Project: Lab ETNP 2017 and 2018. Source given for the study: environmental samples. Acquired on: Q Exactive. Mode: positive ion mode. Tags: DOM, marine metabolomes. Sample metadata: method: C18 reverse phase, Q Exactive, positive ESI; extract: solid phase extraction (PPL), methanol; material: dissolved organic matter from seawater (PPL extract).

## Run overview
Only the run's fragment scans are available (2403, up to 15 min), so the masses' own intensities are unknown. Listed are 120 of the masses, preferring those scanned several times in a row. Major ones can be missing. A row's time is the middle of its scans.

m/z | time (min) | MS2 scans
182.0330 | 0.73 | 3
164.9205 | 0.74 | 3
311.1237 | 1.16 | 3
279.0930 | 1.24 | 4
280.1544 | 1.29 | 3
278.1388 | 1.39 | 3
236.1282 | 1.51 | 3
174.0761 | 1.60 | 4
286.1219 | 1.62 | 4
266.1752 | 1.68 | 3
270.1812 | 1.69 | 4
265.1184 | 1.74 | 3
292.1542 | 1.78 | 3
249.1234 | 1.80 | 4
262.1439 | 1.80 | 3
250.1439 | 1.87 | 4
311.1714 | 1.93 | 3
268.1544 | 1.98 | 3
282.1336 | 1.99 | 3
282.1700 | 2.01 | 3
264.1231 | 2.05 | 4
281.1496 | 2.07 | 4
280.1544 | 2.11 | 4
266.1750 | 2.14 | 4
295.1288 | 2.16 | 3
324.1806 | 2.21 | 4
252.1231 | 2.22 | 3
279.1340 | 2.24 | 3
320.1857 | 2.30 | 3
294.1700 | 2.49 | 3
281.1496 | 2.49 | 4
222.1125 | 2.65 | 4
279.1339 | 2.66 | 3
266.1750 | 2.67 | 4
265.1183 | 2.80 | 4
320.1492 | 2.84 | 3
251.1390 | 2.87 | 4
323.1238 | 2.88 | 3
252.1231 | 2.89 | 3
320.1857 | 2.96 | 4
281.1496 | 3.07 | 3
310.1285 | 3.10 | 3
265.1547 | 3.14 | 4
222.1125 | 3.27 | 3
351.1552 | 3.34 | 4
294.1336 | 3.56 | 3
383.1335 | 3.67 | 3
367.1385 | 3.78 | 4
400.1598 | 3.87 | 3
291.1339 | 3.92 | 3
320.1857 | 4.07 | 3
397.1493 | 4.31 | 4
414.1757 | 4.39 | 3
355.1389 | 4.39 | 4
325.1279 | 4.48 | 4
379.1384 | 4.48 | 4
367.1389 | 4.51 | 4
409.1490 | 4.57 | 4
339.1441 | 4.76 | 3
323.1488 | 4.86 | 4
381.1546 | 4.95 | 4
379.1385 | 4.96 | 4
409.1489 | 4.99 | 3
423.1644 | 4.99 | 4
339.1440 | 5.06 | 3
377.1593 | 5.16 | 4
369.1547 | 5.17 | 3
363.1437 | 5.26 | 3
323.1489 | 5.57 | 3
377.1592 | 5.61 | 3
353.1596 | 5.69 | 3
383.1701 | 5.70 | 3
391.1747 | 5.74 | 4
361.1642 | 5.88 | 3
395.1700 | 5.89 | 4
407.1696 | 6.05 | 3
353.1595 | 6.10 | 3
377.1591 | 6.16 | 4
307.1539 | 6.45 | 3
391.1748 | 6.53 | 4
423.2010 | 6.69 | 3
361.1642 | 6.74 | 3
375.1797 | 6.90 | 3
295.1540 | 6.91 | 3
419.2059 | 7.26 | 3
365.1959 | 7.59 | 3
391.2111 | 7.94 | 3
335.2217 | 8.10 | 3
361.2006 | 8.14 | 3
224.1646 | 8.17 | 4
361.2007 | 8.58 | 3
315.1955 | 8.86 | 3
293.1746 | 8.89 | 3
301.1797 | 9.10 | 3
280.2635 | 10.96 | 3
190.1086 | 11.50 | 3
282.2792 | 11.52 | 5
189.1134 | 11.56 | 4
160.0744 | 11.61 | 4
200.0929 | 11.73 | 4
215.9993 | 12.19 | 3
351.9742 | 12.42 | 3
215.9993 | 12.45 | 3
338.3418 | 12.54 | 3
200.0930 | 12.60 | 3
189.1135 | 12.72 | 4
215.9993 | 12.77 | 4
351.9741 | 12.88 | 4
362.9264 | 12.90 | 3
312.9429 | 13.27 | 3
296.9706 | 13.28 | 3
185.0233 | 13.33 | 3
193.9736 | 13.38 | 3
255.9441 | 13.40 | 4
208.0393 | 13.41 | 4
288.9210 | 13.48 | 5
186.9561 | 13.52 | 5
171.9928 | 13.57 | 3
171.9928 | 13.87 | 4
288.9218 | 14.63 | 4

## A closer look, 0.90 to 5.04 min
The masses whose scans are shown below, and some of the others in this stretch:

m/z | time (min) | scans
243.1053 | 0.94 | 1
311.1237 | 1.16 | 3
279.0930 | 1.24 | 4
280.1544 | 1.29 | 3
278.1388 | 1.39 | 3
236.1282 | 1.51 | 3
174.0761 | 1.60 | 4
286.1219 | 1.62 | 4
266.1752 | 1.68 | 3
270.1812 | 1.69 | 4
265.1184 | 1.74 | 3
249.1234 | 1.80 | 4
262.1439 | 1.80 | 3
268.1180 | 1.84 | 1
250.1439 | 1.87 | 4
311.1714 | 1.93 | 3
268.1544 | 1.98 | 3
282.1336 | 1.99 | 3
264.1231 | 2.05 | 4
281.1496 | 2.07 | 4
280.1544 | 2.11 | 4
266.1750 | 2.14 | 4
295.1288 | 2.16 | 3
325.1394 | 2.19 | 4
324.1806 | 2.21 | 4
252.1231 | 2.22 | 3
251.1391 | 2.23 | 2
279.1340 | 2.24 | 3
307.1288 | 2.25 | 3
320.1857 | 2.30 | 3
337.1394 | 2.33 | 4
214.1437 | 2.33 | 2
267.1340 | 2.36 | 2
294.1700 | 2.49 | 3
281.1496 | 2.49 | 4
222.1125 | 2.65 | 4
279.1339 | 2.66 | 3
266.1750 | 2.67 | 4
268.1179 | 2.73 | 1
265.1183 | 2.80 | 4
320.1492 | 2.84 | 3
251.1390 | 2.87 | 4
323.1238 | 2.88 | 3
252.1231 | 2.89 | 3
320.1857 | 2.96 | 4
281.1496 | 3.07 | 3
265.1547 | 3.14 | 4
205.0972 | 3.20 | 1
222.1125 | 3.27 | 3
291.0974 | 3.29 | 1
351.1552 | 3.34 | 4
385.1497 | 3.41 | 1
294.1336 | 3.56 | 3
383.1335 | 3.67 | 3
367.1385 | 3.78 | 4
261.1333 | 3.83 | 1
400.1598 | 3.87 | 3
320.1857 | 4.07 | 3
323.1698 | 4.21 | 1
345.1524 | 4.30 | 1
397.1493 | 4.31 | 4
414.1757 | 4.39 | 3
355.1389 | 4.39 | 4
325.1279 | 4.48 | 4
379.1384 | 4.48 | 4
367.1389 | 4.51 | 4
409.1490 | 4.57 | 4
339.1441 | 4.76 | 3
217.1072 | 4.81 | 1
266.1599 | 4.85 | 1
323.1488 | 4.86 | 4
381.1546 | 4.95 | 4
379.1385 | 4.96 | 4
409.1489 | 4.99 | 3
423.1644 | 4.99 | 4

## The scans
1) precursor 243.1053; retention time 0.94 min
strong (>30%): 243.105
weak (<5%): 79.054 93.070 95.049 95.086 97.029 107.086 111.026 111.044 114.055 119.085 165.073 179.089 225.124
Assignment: Losses from the precursor: CH2O2 + H2O to 179.089. Fragments with one fitting formula: 114.055 C5H8NO2+, 97.029 C5H5O2+, 95.086 C7H11+, 95.049 C6H7O+, 93.070 C7H9+.

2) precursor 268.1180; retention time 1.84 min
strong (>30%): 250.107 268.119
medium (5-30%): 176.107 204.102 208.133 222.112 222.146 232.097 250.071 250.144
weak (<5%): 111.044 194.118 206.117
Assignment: Fragments: 250.107 C13H16NO4+, 232.097 C13H14NO3+, 204.102 C12H14NO2+. C13H18NO5+; most likely C13H17NO5 as [M+H]+. No structure assigned. Confidence 0.95.

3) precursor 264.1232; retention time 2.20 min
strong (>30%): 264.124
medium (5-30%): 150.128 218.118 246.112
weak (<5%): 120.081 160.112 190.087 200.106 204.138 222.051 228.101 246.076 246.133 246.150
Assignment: Assigned ions: 246.112 C14H16NO3+, 150.128 C10H16N+. The ion is C14H18NO4+. Confidence 1.00.

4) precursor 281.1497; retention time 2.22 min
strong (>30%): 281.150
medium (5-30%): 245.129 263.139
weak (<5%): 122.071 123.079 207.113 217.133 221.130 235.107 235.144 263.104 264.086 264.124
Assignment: Fragment formulas: 263.139 C14H19N2O3+, 245.129 C14H17N2O2+, 235.107 C12H15N2O3+, 207.113 C11H15N2O2+. The ion is C14H21N2O4+. Confidence 0.99.
Ranked candidates for C14H20N2O4 [M+H]+:
- 16% NCCCC(NC(Cc1ccccc1)C(=O)O)C(=O)O
- 9% 2,5-bis(propylamino)terephthalic acid, CCCNc1cc(C(=O)O)c(NCCC)cc1C(=O)O
- 75% something else

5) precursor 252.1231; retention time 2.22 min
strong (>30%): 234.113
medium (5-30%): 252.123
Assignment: C13H18NO4+; most likely C13H17NO4 as [M+H]+. No structure assigned. Confidence 0.96.

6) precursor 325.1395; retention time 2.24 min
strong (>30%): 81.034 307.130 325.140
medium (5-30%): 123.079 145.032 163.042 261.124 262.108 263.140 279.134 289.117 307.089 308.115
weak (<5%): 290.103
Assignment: Assigned ions: 307.130 C15H19N2O5+, 279.134 C14H19N2O4+, 81.034 C5H5O+. The ion is C15H21N2O6+. Confidence 0.99.

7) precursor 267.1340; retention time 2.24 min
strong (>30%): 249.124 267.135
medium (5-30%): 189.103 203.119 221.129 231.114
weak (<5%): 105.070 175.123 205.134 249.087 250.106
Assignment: Fragments: 249.124 C13H17N2O3+, 231.114 C13H15N2O2+, 203.119 C12H15N2O+, 189.103 C11H13N2O+. The ion is C13H19N2O4+. Confidence 0.95.

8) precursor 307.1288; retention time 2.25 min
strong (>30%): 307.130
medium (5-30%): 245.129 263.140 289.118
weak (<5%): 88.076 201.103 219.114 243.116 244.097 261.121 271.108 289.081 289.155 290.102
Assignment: Assigned product ions: 289.118 C15H17N2O4+, 245.129 C14H17N2O2+. The ion is C15H19N2O5+. Confidence 1.00.

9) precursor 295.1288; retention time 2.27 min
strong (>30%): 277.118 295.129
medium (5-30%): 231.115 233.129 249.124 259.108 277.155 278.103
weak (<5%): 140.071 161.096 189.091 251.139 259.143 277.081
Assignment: Peaks explained: 278.103 C14H16NO5+, 277.118 C14H17N2O4+, 259.108 C14H15N2O3+, 249.124 C13H17N2O3+, 233.129 C13H17N2O2+, 140.071 C7H10NO2+. The ion is C14H19N2O5+. Confidence 1.00.

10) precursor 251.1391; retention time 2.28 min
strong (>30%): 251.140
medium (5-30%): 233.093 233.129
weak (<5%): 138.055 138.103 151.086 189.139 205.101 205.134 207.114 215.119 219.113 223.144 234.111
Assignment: Assigned product ions: 233.129 C13H17N2O2+, 219.113 C12H15N2O2+. The ion is C13H19N2O3+. Confidence 0.95.

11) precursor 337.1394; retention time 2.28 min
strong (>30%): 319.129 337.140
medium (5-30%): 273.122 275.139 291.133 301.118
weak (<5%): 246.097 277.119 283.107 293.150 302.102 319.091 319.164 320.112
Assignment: Peaks explained: 319.129 C16H19N2O5+, 301.118 C16H17N2O4+, 275.139 C15H19N2O3+. C16H21N2O6+; most likely C16H20N2O6 as [M+H]+. No structure assigned. Confidence 0.76.

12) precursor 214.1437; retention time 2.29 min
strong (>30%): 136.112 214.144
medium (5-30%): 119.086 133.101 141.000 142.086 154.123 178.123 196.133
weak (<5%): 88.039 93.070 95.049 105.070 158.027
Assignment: Peaks explained: 196.133 C11H18NO2+, 178.123 C11H16NO+, 154.123 C9H16NO+, 142.086 C7H12NO2+, 136.112 C9H14N+, 119.086 C9H11+. The ion is C11H20NO3+. Confidence 1.00.

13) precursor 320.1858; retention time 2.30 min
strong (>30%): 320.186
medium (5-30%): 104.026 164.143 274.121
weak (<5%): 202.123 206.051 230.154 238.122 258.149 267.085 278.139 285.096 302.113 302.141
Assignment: Fragment formulas: 278.139 C15H20NO4+, 258.149 C16H20NO2+, 230.154 C15H20NO+, 164.143 C11H18N+. Ion formula probably C18H26NO4+. Confidence 0.88.

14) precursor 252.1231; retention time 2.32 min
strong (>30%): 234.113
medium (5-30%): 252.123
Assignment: C13H18NO4+; most likely C13H17NO4 as [M+H]+. No structure assigned. Confidence 0.96.

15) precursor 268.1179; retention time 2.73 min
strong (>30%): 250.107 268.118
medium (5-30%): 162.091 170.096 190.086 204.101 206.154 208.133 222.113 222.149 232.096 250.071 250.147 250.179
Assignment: Losses from the precursor: H2O to 250.107, CH2O2 to 222.113, CH2O2 + H2O to 204.101. Assigned product ions: 250.107 C13H16NO4+, 222.113 C12H16NO3+, 204.101 C12H14NO2+, 162.091 C10H12NO+. C13H18NO5+; most likely C13H17NO5 as [M+H]+. No structure assigned. Confidence 0.88.

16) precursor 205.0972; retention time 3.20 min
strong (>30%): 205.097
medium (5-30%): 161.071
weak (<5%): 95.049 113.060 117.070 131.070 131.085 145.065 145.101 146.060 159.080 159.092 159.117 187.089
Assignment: Assigned ions: 161.071 C9H9N2O+, 159.092 C10H11N2+. The ion is C11H13N2O2+. Confidence 1.00.

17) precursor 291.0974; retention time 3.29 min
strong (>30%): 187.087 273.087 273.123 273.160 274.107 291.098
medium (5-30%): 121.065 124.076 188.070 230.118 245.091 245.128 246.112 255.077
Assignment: Losses from the precursor: H2O to 273.087, 2 H2O to 255.077, CH2O2 to 245.091. Assigned ions: 273.087 C14H13N2O4+, 255.077 C14H11N2O3+, 188.070 C11H10NO2+, 187.087 C11H11N2O+, 124.076 C7H10NO+, 121.065 C8H9O+. C14H15N2O5+; most likely C14H14N2O5 as [M+H]+. No structure assigned. Confidence 0.82.

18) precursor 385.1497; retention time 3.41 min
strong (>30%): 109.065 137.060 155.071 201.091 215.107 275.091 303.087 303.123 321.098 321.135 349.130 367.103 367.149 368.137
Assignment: Losses from the precursor: 2 H2O to 349.130. Ion formula probably C18H25O9+. Another ion of the same compound would help confirm this. Confidence 0.83.

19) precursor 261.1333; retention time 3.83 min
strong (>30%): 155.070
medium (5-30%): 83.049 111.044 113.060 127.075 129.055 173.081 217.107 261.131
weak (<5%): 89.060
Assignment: Likely magnesium adduct ion: MgC12H19N3O2+. Confidence 0.65.

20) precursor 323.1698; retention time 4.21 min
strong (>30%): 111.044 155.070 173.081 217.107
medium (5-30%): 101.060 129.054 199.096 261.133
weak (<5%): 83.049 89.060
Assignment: Fragment formulas: 217.107 C10H17O5+, 173.081 C8H13O4+, 155.070 C8H11O3+. The ion is C14H27O8+. Confidence 0.98. Likely class: Fatty Acyls.

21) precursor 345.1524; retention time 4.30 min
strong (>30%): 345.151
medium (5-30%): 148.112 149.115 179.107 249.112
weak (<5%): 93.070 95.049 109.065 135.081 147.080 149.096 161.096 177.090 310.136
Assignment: C14H26NaO8+; most likely C14H26O8 as [M+Na]+. No structure assigned. Another ion of the same compound would help confirm this. Confidence 0.92.

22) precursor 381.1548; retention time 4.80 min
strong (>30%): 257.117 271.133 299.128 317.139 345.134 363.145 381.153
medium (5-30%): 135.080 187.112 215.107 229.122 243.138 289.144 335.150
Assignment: Fragment formulas: 345.134 C19H21O6+, 317.139 C18H21O5+, 299.128 C18H19O4+, 271.133 C17H19O3+, 257.117 C16H17O3+, 229.122 C15H17O2+. C19H25O8+; most likely C19H24O8 as [M+H]+. No structure assigned. Confidence 0.95.

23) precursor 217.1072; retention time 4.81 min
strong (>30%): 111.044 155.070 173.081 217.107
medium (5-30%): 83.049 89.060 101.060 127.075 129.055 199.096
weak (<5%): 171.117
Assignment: Assigned product ions: 173.081 C8H13O4+, 155.070 C8H11O3+, 129.055 C6H9O3+, 111.044 C6H7O2+. The ion is C10H17O5+. Possibly formed in the source. Confidence 0.99.

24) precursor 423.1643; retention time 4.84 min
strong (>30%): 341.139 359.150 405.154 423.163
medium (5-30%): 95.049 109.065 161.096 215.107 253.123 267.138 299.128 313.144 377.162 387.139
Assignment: Peaks explained: 405.154 C21H25O8+, 359.150 C20H23O6+, 341.139 C20H21O5+, 313.144 C19H21O4+. C21H27O9+; most likely C21H26O9 as [M+H]+. No structure assigned. Confidence 0.91.

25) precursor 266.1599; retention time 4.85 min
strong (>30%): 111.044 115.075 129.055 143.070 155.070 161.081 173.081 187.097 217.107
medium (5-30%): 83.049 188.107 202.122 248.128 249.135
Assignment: Peaks explained: 217.107 C10H17O5+, 187.097 C9H15O4+, 161.081 C7H13O4+, 111.044 C6H7O2+. C11H24NO6+; most likely C11H20O6 as [M+NH4]+. No structure assigned. Confidence 0.99.
Ranked candidates for C11H20O6 [M+NH4]+:
- 15% 6-O-[2-(2-hydroxyethoxy)ethyl] 1-O-methyl hexanedioate, COC(=O)CCCCC(=O)OCCOCCO (in silico)
- 3% O=C(O)CCCCCC(=O)OCCOCCO (in silico)
- 82% something else

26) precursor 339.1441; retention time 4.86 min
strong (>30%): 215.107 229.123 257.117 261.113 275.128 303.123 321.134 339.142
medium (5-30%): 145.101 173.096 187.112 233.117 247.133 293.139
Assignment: Assigned ions: 303.123 C17H19O5+, 275.128 C16H19O4+, 261.113 C15H17O4+, 257.117 C16H17O3+, 229.123 C15H17O2+, 215.107 C14H15O2+. C17H23O7+; most likely C17H22O7 as [M+H]+. No structure assigned. Confidence 0.94.

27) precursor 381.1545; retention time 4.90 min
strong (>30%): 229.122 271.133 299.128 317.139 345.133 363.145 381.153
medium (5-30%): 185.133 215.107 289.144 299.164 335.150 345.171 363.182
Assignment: C19H25O8+; most likely C19H24O8 as [M+H]+. No structure assigned. Confidence 0.95.

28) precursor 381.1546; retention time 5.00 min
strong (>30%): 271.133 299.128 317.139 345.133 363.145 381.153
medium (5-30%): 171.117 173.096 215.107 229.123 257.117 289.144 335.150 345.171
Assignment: Assigned product ions: 363.145 C19H23O7+, 317.139 C18H21O5+, 299.128 C18H19O4+, 271.133 C17H19O3+. C19H25O8+; most likely C19H24O8 as [M+H]+. No structure assigned. Confidence 0.96.

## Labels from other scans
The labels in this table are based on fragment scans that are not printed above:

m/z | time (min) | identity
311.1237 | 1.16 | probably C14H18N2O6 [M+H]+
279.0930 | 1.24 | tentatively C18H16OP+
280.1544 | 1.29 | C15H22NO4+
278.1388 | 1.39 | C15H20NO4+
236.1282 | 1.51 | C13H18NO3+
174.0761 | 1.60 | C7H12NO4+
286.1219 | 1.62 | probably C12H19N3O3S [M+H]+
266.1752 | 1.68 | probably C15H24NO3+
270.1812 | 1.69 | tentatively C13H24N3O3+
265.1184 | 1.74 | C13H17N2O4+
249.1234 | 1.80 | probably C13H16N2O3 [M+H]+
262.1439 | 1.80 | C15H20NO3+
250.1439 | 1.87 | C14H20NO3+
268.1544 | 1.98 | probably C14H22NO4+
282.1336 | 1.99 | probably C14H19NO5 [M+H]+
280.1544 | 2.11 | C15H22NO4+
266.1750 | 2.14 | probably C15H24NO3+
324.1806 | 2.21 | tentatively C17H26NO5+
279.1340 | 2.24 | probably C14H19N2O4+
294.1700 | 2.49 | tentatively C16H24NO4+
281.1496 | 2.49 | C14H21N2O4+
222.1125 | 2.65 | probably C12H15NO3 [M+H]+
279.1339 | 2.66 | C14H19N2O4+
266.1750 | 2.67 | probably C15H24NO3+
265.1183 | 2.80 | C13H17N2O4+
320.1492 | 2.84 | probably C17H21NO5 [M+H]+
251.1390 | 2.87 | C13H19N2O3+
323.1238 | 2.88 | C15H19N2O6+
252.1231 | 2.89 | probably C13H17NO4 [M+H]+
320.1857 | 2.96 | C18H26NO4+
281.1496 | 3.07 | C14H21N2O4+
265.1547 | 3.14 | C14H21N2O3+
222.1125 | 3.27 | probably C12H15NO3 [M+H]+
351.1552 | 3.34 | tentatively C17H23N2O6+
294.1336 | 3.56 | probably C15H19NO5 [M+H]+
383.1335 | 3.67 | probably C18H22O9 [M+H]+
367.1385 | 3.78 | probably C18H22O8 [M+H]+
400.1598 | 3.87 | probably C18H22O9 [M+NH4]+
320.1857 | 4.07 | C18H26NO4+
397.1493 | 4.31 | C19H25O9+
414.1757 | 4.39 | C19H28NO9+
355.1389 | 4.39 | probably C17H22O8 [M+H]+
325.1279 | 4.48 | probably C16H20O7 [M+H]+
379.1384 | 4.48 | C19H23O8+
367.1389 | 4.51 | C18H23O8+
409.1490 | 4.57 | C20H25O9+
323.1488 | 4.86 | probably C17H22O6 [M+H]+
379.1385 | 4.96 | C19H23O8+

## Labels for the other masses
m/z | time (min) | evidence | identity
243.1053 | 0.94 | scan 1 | unknown
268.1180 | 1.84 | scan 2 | probably C13H17NO5 [M+H]+
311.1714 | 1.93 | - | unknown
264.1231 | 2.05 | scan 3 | C14H18NO4+
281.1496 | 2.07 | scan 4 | C14H21N2O4+
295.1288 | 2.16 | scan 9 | C14H19N2O5+
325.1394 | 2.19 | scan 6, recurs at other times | C15H21N2O6+ (perhaps background, or a peak's tail)
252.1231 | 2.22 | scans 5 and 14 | probably C13H17NO4 [M+H]+
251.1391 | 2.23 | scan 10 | C13H19N2O3+
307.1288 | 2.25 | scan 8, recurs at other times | C15H19N2O5+ (perhaps background, or a peak's tail)
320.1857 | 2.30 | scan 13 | tentatively C18H26NO4+
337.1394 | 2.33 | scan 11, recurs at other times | probably C16H20N2O6 [M+H]+ (perhaps background, or a peak's tail)
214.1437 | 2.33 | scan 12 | C11H20NO3+
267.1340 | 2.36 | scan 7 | C13H19N2O4+
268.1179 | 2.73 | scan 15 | probably C13H17NO5 [M+H]+
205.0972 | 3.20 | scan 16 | C11H13N2O2+
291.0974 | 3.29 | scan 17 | probably C14H14N2O5 [M+H]+
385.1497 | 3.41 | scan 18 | tentatively C18H25O9+
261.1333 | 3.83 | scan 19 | probably a magnesium adduct ion
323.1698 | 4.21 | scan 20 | C14H27O8+
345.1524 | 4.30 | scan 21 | probably C14H26O8 [M+Na]+
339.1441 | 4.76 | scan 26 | probably C17H22O7 [M+H]+
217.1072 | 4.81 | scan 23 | C10H17O5+
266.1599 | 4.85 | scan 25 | probably C11H20O6 [M+NH4]+
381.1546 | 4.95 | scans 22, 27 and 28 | probably C19H24O8 [M+H]+
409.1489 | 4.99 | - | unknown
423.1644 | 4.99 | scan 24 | probably C21H26O9 [M+H]+